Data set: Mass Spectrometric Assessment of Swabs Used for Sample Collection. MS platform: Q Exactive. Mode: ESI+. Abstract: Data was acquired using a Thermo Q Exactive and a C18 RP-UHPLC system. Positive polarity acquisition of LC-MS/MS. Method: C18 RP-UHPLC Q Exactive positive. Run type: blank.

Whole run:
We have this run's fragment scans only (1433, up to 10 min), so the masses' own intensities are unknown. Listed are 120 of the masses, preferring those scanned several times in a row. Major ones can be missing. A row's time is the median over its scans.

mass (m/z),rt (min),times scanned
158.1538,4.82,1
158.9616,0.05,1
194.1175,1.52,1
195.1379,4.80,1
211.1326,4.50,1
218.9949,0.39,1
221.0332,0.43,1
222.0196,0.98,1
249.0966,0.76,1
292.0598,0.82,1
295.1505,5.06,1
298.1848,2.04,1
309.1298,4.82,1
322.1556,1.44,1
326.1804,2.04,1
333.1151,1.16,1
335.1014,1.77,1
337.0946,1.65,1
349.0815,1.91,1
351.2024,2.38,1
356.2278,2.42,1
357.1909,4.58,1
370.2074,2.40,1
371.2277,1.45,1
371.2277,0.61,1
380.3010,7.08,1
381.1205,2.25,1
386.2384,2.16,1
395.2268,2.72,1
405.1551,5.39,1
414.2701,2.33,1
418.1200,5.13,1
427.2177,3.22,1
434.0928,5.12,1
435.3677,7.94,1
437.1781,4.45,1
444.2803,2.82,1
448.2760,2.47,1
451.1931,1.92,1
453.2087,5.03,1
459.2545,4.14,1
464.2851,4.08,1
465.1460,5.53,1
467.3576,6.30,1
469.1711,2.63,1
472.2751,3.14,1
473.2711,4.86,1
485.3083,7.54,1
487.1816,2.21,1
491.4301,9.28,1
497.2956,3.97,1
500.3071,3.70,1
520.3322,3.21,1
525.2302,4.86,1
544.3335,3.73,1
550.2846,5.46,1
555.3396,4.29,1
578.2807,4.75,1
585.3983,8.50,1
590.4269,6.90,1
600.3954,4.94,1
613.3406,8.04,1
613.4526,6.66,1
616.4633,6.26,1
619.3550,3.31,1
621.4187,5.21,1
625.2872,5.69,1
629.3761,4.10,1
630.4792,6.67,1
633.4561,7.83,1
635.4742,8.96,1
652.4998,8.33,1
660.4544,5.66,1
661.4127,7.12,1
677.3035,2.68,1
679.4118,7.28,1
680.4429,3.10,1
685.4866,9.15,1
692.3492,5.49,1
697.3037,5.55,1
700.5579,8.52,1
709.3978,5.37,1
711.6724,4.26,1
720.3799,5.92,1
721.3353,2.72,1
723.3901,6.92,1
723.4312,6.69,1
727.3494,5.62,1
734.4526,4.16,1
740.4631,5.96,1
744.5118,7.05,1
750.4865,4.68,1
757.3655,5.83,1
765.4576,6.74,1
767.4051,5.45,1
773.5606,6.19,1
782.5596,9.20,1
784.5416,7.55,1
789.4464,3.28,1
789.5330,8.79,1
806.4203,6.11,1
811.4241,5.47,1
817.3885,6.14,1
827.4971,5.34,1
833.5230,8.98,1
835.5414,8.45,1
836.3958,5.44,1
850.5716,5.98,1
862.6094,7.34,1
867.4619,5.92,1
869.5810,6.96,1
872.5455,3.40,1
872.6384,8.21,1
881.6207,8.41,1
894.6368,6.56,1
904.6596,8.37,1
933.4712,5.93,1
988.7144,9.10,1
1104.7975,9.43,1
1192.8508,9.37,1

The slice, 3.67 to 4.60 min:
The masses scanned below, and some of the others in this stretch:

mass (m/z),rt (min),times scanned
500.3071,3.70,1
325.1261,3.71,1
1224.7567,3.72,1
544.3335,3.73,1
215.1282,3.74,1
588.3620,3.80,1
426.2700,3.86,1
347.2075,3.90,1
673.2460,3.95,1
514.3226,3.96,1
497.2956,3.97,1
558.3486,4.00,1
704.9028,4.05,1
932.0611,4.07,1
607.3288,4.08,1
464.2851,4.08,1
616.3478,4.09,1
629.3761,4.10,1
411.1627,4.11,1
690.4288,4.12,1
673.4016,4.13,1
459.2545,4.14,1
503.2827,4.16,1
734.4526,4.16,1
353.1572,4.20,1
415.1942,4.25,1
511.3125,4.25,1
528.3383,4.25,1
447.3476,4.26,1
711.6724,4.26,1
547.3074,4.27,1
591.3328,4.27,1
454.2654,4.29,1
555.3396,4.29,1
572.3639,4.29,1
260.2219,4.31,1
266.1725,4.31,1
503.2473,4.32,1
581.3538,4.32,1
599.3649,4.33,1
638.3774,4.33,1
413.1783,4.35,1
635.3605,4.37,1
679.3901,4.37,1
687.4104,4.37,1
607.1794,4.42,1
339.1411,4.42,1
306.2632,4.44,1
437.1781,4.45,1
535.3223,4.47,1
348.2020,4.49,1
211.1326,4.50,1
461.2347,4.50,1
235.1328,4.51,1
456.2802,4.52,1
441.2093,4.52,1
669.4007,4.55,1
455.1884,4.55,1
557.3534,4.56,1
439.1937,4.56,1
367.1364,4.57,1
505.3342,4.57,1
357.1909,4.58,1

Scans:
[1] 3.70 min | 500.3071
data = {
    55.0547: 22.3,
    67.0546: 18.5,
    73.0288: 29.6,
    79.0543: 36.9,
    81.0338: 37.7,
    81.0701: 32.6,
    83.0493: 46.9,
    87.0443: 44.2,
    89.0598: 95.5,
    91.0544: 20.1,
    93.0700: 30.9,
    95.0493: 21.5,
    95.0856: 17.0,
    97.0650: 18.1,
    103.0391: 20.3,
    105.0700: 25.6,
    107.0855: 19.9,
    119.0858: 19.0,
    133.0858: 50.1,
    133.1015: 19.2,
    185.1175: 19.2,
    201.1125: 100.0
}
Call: Ion C22H46NO11+, likely [M+NH4]+ of C22H42O11; structure open. This scan alone may not settle the call.

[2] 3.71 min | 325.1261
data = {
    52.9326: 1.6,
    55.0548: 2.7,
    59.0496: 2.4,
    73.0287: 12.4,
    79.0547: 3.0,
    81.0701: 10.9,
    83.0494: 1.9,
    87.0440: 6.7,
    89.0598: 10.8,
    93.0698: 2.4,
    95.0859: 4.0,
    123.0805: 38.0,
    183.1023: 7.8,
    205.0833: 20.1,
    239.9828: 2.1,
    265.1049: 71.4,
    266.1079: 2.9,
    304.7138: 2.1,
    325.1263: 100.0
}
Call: Ion C14H22NaO7+, likely [M+Na]+ of C14H22O7; structure open. Likely class: Carboxylic acids and derivatives.
Chance of each structure for C14H22O7 [M+Na]+: (5,6-diacetyloxy-3,4-dimethyloxan-2-yl)methyl acetate, CC(=O)OCC1OC(OC(C)=O)C(OC(C)=O)C(C)C1C, p=19% | CC(=O)OCC(OC(C)=O)C1CCC(C(C)OC(C)=O)O1, p=7% | (3,6-diacetyloxy-4,5-dimethyloxan-2-yl)methyl acetate, CC(=O)OCC1OC(OC(C)=O)C(C)C(C)C1OC(C)=O, p=6% | (3,4-diacetyloxy-5,6-dimethyloxan-2-yl)methyl acetate, CC(=O)OCC1OC(C)C(C)C(OC(C)=O)C1OC(C)=O, p=5% | (3,5-diacetyloxy-4,6-dimethyloxan-2-yl)methyl acetate, CC(=O)OCC1OC(C)C(OC(C)=O)C(C)C1OC(C)=O, p=5% | something else, p=58%

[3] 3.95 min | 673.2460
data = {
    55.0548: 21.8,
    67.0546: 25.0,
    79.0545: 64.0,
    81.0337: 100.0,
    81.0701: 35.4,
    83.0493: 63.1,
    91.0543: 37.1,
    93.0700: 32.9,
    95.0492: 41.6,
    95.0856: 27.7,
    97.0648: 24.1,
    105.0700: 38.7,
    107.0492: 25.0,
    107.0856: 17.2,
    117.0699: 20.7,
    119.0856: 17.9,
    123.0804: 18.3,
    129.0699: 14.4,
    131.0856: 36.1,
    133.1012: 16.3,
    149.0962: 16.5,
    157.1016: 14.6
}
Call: Ranked ion formulas (unconfirmed): C34H41O14+ 0.13; C29H41N2O16+ 0.12; C32H42NaO14+ 0.11. Fragments with one fitting formula: 105.0700 C8H9+, 95.0492 C6H7O+, 83.0493 C5H7O+, 81.0337 C5H5O+, 79.0545 C6H7+.

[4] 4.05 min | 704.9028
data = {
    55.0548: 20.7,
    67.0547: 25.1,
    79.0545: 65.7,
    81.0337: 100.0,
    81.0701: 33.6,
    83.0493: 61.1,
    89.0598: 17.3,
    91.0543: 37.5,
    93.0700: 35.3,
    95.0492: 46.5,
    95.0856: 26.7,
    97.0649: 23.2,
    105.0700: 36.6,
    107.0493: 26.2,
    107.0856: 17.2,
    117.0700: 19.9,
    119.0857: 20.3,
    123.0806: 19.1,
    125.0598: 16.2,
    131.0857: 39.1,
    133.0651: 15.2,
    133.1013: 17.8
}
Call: Fragments with one fitting formula: 131.0857 C10H11+, 95.0492 C6H7O+, 83.0493 C5H7O+, 81.0337 C5H5O+, 79.0545 C6H7+.

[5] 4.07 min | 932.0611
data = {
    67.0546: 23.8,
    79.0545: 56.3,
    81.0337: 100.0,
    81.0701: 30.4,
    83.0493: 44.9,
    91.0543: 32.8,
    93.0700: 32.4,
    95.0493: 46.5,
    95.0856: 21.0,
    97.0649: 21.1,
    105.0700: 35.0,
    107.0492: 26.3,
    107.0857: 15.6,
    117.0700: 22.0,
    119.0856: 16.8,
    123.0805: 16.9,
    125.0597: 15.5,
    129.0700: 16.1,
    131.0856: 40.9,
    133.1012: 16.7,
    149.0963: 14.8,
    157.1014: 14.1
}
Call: Fragments with one fitting formula: 131.0856 C10H11+, 95.0493 C6H7O+, 83.0493 C5H7O+, 81.0337 C5H5O+, 79.0545 C6H7+.

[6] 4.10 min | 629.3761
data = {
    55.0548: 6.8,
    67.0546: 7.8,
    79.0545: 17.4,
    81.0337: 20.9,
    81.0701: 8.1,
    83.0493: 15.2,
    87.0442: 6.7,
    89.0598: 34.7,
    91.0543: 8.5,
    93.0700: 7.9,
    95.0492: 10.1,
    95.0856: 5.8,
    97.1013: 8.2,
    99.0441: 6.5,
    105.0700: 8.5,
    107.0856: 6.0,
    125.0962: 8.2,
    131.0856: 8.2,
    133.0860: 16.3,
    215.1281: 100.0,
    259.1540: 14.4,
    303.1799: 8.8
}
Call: Composition C29H57O14+; not identified further.

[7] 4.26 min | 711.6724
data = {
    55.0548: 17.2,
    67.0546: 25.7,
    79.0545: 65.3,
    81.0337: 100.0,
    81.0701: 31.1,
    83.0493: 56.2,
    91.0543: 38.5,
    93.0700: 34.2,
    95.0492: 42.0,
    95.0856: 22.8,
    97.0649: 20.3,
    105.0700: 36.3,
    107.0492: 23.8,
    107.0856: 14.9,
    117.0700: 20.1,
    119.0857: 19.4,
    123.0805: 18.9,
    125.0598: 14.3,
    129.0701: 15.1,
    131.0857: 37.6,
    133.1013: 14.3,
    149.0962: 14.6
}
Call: Ranked ion formulas (unconfirmed): C42H87N4O4+ 0.09. Fragments with one fitting formula: 95.0492 C6H7O+, 91.0543 C7H7+, 83.0493 C5H7O+, 81.0337 C5H5O+, 79.0545 C6H7+.

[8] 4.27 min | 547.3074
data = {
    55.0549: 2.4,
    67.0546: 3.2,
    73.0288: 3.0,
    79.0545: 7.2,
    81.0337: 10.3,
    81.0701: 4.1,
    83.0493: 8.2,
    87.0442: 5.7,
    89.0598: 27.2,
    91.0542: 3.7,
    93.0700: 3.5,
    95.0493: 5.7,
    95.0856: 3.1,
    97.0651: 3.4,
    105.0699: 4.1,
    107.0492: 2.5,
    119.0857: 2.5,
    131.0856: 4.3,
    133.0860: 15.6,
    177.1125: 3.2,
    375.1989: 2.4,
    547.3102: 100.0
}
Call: Fragments with one fitting formula: 89.0598 C4H9O2+, 87.0442 C4H7O2+, 83.0493 C5H7O+, 81.0337 C5H5O+, 79.0545 C6H7+.

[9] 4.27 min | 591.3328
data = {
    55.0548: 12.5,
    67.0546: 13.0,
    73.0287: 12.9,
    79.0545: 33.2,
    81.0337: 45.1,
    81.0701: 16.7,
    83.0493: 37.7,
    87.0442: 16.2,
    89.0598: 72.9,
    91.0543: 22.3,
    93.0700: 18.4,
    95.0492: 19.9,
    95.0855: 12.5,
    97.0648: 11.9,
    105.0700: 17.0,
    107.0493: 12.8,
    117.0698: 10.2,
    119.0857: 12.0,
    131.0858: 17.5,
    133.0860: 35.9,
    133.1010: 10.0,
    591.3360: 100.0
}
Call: Fragments with one fitting formula: 91.0543 C7H7+, 89.0598 C4H9O2+, 83.0493 C5H7O+, 81.0337 C5H5O+, 79.0545 C6H7+.

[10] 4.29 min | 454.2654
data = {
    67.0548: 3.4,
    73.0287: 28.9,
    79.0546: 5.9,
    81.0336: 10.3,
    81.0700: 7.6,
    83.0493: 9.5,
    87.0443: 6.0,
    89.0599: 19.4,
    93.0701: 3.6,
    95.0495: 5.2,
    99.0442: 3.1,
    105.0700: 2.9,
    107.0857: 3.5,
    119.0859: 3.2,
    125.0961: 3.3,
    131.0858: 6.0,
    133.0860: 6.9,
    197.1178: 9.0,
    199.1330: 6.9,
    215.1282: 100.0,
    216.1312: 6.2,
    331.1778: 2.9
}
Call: Best ion formula, uncertain: C20H40NO10+. Another ion of the same compound would help confirm this.

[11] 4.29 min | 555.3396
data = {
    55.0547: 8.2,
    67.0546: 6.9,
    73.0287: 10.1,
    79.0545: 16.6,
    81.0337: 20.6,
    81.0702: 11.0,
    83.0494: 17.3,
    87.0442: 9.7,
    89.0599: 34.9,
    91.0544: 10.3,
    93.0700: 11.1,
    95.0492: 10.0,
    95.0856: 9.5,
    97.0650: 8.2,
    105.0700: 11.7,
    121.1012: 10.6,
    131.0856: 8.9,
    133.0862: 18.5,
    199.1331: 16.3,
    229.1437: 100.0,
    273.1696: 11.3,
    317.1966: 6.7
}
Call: Best ion formula, uncertain: C26H51O12+.
Chance of each structure for C26H50O12 [M+H]+: O=C(CCCCCCCCC(=O)OCCOCCOCCOCCO)OCCOCCOCCOCCO, p=18% | O=C(O)CCCCCCCCC(=O)OCCOCCOCCOCCOCCOCCOCCOCCO (in silico), p=5% | something else, p=77%

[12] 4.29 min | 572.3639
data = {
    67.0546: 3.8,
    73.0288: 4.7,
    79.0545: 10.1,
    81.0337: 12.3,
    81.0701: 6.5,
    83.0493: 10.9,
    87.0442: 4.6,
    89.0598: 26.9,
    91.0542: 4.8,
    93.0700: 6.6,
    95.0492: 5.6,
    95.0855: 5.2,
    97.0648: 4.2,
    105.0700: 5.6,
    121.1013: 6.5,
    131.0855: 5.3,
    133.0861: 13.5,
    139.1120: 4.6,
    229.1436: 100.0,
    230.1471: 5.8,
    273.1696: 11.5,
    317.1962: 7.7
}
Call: Ion C26H54NO12+, likely [M+NH4]+ of C26H50O12; structure open.
Chance of each structure for C26H50O12 [M+NH4]+: O=C(CCCCCCCCC(=O)OCCOCCOCCOCCO)OCCOCCOCCOCCO, p=17% | O=C(O)CCCCCCCCC(=O)OCCOCCOCCOCCOCCOCCOCCOCCO (in silico), p=5% | something else, p=78%

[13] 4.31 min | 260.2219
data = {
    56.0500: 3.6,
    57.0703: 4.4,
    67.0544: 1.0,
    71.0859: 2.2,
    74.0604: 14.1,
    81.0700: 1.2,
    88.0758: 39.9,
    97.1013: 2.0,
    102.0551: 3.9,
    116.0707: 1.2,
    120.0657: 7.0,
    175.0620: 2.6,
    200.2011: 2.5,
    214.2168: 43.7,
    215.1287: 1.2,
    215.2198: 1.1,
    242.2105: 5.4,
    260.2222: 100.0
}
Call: Ion C14H30NO3+, likely [M+H]+ of C14H29NO3; structure open. Likely class: Carboxylic acids and derivatives.
Chance of each structure for C14H29NO3 [M+H]+: CCCCCCCCCCN(CCO)CC(=O)O (in silico), p=7% | CCCCCCCCCCNC(C(=O)O)C(C)O, p=4% | something else, p=89%

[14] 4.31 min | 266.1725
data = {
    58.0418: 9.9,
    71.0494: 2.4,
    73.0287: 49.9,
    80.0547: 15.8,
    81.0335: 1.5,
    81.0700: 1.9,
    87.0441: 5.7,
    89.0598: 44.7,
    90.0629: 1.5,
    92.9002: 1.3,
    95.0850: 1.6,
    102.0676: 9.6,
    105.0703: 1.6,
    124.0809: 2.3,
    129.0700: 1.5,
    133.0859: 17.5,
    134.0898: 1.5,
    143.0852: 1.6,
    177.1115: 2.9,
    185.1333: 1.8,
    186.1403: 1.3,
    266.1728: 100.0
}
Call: Best ion formula, uncertain: C13H25NNaO3+. Another ion of the same compound would help confirm this.

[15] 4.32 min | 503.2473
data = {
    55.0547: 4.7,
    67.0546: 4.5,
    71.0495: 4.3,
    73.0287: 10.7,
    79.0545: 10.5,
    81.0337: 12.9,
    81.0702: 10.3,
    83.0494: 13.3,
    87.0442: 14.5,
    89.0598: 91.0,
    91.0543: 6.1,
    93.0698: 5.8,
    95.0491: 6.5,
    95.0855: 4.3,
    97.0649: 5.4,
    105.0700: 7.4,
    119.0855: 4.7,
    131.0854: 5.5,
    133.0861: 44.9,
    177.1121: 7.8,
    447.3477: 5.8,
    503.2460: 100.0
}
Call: Ranked ion formulas (unconfirmed): C24H39O11+ 0.48. Fragments with one fitting formula: 89.0598 C4H9O2+, 87.0442 C4H7O2+, 83.0494 C5H7O+, 81.0337 C5H5O+, 73.0287 C3H5O2+.

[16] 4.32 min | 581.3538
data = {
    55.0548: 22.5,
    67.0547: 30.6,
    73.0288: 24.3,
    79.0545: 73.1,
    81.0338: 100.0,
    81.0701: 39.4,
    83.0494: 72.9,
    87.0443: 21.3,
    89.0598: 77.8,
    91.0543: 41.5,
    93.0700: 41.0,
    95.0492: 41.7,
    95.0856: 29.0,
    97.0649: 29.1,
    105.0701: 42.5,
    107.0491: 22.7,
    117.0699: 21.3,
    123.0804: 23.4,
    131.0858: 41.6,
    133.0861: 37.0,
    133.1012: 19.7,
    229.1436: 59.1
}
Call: Ion C28H53O12+, likely [2M+H]+ of C14H26O6; structure open. Another ion of the same compound would help confirm this.

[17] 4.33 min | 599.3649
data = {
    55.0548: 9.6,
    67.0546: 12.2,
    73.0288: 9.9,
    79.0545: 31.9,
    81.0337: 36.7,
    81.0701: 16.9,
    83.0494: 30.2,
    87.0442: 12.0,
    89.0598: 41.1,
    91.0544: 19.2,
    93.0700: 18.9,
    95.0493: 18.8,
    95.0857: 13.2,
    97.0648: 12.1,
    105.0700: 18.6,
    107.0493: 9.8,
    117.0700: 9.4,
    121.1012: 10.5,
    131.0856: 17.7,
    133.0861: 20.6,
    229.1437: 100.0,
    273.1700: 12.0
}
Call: Best ion formula, uncertain: C28H55O13+. Another ion of the same compound would help confirm this.

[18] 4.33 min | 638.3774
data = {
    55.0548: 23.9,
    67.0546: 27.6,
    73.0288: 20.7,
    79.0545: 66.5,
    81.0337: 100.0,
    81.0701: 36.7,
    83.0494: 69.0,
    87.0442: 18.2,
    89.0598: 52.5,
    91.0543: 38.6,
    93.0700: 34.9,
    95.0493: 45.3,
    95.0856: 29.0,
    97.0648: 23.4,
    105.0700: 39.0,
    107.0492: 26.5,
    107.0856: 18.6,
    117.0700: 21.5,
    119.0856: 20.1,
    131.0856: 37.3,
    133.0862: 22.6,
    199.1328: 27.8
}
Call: Fragments with one fitting formula: 95.0493 C6H7O+, 89.0598 C4H9O2+, 83.0494 C5H7O+, 81.0337 C5H5O+, 79.0545 C6H7+.

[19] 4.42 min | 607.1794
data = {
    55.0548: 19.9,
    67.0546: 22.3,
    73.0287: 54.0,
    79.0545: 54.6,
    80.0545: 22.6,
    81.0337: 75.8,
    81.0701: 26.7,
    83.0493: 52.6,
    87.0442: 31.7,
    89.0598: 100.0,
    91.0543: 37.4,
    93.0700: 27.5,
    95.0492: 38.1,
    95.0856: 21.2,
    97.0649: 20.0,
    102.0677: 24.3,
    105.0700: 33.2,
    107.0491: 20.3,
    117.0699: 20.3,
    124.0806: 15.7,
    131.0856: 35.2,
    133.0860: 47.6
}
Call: Ranked ion formulas (unconfirmed): C32H31O12+ 0.21; C25H36O15P+ 0.09. Fragments with one fitting formula: 89.0598 C4H9O2+, 83.0493 C5H7O+, 81.0337 C5H5O+, 79.0545 C6H7+, 73.0287 C3H5O2+.

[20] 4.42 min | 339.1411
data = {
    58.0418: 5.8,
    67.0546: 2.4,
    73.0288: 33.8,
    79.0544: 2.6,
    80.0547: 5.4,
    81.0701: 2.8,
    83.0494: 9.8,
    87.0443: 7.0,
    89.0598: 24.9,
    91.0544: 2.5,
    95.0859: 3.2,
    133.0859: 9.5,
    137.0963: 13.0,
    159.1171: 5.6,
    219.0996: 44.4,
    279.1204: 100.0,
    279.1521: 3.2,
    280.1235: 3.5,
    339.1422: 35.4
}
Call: Ion C15H24NaO7+, likely [M+Na]+ of C15H24O7; structure open.

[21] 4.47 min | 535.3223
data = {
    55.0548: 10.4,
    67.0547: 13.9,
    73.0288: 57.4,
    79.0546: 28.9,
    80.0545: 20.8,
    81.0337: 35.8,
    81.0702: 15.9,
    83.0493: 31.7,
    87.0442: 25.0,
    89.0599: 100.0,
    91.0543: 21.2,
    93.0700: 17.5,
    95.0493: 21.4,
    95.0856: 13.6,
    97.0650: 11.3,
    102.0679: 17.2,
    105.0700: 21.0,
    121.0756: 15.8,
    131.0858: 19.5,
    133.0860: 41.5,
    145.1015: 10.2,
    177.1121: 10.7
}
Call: Ranked ion formulas (unconfirmed): C25H47N2O10+ 0.47. Fragments with one fitting formula: 89.0599 C4H9O2+, 83.0493 C5H7O+, 81.0337 C5H5O+, 79.0546 C6H7+, 73.0288 C3H5O2+.

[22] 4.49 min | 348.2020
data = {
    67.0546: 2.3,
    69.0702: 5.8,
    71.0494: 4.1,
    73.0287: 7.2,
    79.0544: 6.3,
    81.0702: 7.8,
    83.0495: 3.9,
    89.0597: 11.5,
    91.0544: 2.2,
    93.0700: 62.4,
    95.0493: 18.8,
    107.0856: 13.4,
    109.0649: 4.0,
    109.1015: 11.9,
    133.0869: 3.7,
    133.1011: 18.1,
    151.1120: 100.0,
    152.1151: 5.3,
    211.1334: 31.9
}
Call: Ion C16H30NO7+, likely [M+NH4]+ of C16H26O7; structure open.

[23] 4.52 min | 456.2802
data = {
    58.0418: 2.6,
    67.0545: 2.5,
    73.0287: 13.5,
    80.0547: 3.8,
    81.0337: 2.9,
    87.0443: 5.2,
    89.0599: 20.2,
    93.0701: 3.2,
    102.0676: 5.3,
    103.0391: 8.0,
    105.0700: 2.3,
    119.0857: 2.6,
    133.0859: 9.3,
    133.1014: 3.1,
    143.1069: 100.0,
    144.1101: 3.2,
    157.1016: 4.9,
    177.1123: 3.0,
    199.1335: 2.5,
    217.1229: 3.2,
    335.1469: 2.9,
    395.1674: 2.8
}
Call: Tentatively CCCCCC(=O)OCCOCCOCCOCCOCCOCCOCC(=O)O or a related isomer (C20H38O10, [M+NH4]+).
Chance of each structure for C20H38O10 [M+NH4]+: CCCCCC(=O)OCCOCCOCCOCCOCCOCCOCC(=O)O, p=36% | something else, p=64%

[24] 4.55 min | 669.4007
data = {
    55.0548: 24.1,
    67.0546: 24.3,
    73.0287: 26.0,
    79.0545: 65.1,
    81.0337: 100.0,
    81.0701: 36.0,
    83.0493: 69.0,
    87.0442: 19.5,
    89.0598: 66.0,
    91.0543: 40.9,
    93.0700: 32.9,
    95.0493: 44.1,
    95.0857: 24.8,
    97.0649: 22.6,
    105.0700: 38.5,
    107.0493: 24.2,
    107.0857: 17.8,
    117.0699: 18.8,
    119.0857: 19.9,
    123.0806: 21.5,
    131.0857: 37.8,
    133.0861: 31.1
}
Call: Ranked ion formulas (unconfirmed): C39H57O9+ 0.31. Fragments with one fitting formula: 95.0493 C6H7O+, 89.0598 C4H9O2+, 83.0493 C5H7O+, 81.0337 C5H5O+, 79.0545 C6H7+.

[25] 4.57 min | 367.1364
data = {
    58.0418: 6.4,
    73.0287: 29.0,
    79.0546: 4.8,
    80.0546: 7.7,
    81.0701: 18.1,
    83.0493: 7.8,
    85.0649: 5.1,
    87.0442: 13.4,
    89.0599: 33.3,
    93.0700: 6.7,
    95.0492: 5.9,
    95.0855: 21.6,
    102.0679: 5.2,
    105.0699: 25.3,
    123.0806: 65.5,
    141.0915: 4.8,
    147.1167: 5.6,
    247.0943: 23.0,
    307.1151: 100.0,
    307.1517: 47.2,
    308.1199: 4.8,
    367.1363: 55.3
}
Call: Ion C16H24NaO8+, likely [M+Na]+ of C16H24O8; structure open. Likely class: Carboxylic acids and derivatives.
Chance of each structure for C16H24O8 [M+Na]+: CC(=O)OC1C(C)C(C)C(OC(C)=O)C(OC(C)=O)C1OC(C)=O, p=25% | [(2R,3S)-2,3,5-triacetyloxyoct-7-enyl] acetate, C=CCC(CC(OC(C)=O)C(COC(C)=O)OC(C)=O)OC(C)=O, p=6% | (2,3,4-triacetyloxy-5-methylcyclohexyl)methyl acetate, CC(=O)OCC1CC(C)C(OC(C)=O)C(OC(C)=O)C1OC(C)=O, p=5% | [(1R,2S,5R,6S)-2,5,6-triacetyloxycyclooctyl] acetate, CC(=O)OC1CCC(OC(C)=O)C(OC(C)=O)CCC1OC(C)=O, p=4% | something else, p=60%

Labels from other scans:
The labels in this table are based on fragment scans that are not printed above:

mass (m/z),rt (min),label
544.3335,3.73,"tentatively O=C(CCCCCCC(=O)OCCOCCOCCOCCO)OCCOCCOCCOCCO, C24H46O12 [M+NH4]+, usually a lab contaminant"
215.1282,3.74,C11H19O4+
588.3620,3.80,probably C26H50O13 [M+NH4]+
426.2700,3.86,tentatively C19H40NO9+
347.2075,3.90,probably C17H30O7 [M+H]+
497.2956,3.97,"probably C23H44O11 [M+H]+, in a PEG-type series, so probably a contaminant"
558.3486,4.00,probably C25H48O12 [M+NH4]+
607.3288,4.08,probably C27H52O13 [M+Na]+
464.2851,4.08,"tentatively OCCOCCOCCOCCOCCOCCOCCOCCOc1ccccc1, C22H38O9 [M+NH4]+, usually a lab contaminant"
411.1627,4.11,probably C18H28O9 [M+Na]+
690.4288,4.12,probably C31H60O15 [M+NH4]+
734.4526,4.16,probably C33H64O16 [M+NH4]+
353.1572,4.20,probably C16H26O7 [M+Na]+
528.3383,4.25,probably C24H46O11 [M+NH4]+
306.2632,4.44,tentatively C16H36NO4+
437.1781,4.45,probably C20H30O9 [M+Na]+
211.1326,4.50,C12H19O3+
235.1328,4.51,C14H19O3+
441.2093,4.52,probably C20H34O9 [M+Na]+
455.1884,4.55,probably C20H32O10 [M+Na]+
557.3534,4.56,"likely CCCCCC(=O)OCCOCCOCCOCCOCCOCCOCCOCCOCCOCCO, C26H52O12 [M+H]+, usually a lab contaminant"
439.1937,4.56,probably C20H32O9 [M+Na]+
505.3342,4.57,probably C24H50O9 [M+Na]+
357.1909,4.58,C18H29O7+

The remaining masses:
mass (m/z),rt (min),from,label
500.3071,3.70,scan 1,probably C22H42O11 [M+NH4]+
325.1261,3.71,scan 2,probably C14H22O7 [M+Na]+
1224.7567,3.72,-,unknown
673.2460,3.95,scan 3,unknown
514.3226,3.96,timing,"probably [M+NH4]+ of the molecule that gives 497.2956 (C23H44O11), in a PEG-type series, so probably a contaminant"
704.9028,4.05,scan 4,unknown
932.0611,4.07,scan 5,unknown
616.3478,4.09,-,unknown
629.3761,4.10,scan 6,"C29H57O14+, in a PEG-type series, so probably a contaminant"
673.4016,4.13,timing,probably [M+H]+ of the molecule that gives 690.4288 (C31H60O15)
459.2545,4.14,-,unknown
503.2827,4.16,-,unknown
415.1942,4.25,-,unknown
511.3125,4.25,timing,probably [M+H]+ of the molecule that gives 528.3383 (C24H46O11)
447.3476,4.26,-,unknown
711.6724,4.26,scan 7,unknown
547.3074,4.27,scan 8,unknown
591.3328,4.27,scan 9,unknown
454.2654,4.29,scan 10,tentatively C20H40NO10+
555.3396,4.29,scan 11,tentatively C26H51O12+
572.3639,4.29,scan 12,probably C26H50O12 [M+NH4]+
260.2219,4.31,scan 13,probably C14H29NO3 [M+H]+
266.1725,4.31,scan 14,tentatively C13H25NNaO3+
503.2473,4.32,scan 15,unknown
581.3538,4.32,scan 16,probably C14H26O6 [2M+H]+
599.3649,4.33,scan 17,tentatively C28H55O13+
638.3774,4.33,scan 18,unknown
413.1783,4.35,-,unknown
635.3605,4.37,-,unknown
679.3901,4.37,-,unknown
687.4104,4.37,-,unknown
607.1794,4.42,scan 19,unknown
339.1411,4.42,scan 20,probably C15H24O7 [M+Na]+
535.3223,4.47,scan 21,unknown
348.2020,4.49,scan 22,probably C16H26O7 [M+NH4]+
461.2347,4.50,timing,"probably [M+Na]+ of the molecule that gives 456.2802 (tentatively CCCCCC(=O)OCCOCCOCCOCCOCCOCCOCC(=O)O or an isomer), usually a lab contaminant"
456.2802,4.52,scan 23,"tentatively CCCCCC(=O)OCCOCCOCCOCCOCCOCCOCC(=O)O or an isomer, C20H38O10 [M+NH4]+, usually a lab contaminant"
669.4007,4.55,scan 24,unknown
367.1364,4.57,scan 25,probably C16H24O8 [M+Na]+

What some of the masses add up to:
- At 3.97 min, 2 masses probably come from one molecule, C23H44O11, in a PEG-type series, so probably a contaminant: 497.2956 [M+H]+ and 514.3226 [M+NH4]+.
- At 4.12 min, 2 masses probably come from one molecule, C31H60O15: 690.4288 [M+NH4]+ and 673.4016 [M+H]+.
- At 4.25 min, 2 masses probably come from one molecule, C24H46O11: 528.3383 [M+NH4]+ and 511.3125 [M+H]+.
- At 4.52 min, 2 masses probably come from one molecule, tentatively CCCCCC(=O)OCCOCCOCCOCCOCCOCCOCC(=O)O or an isomer (C20H38O10), usually a lab contaminant: 456.2802 [M+NH4]+ and 461.2347 [M+Na]+.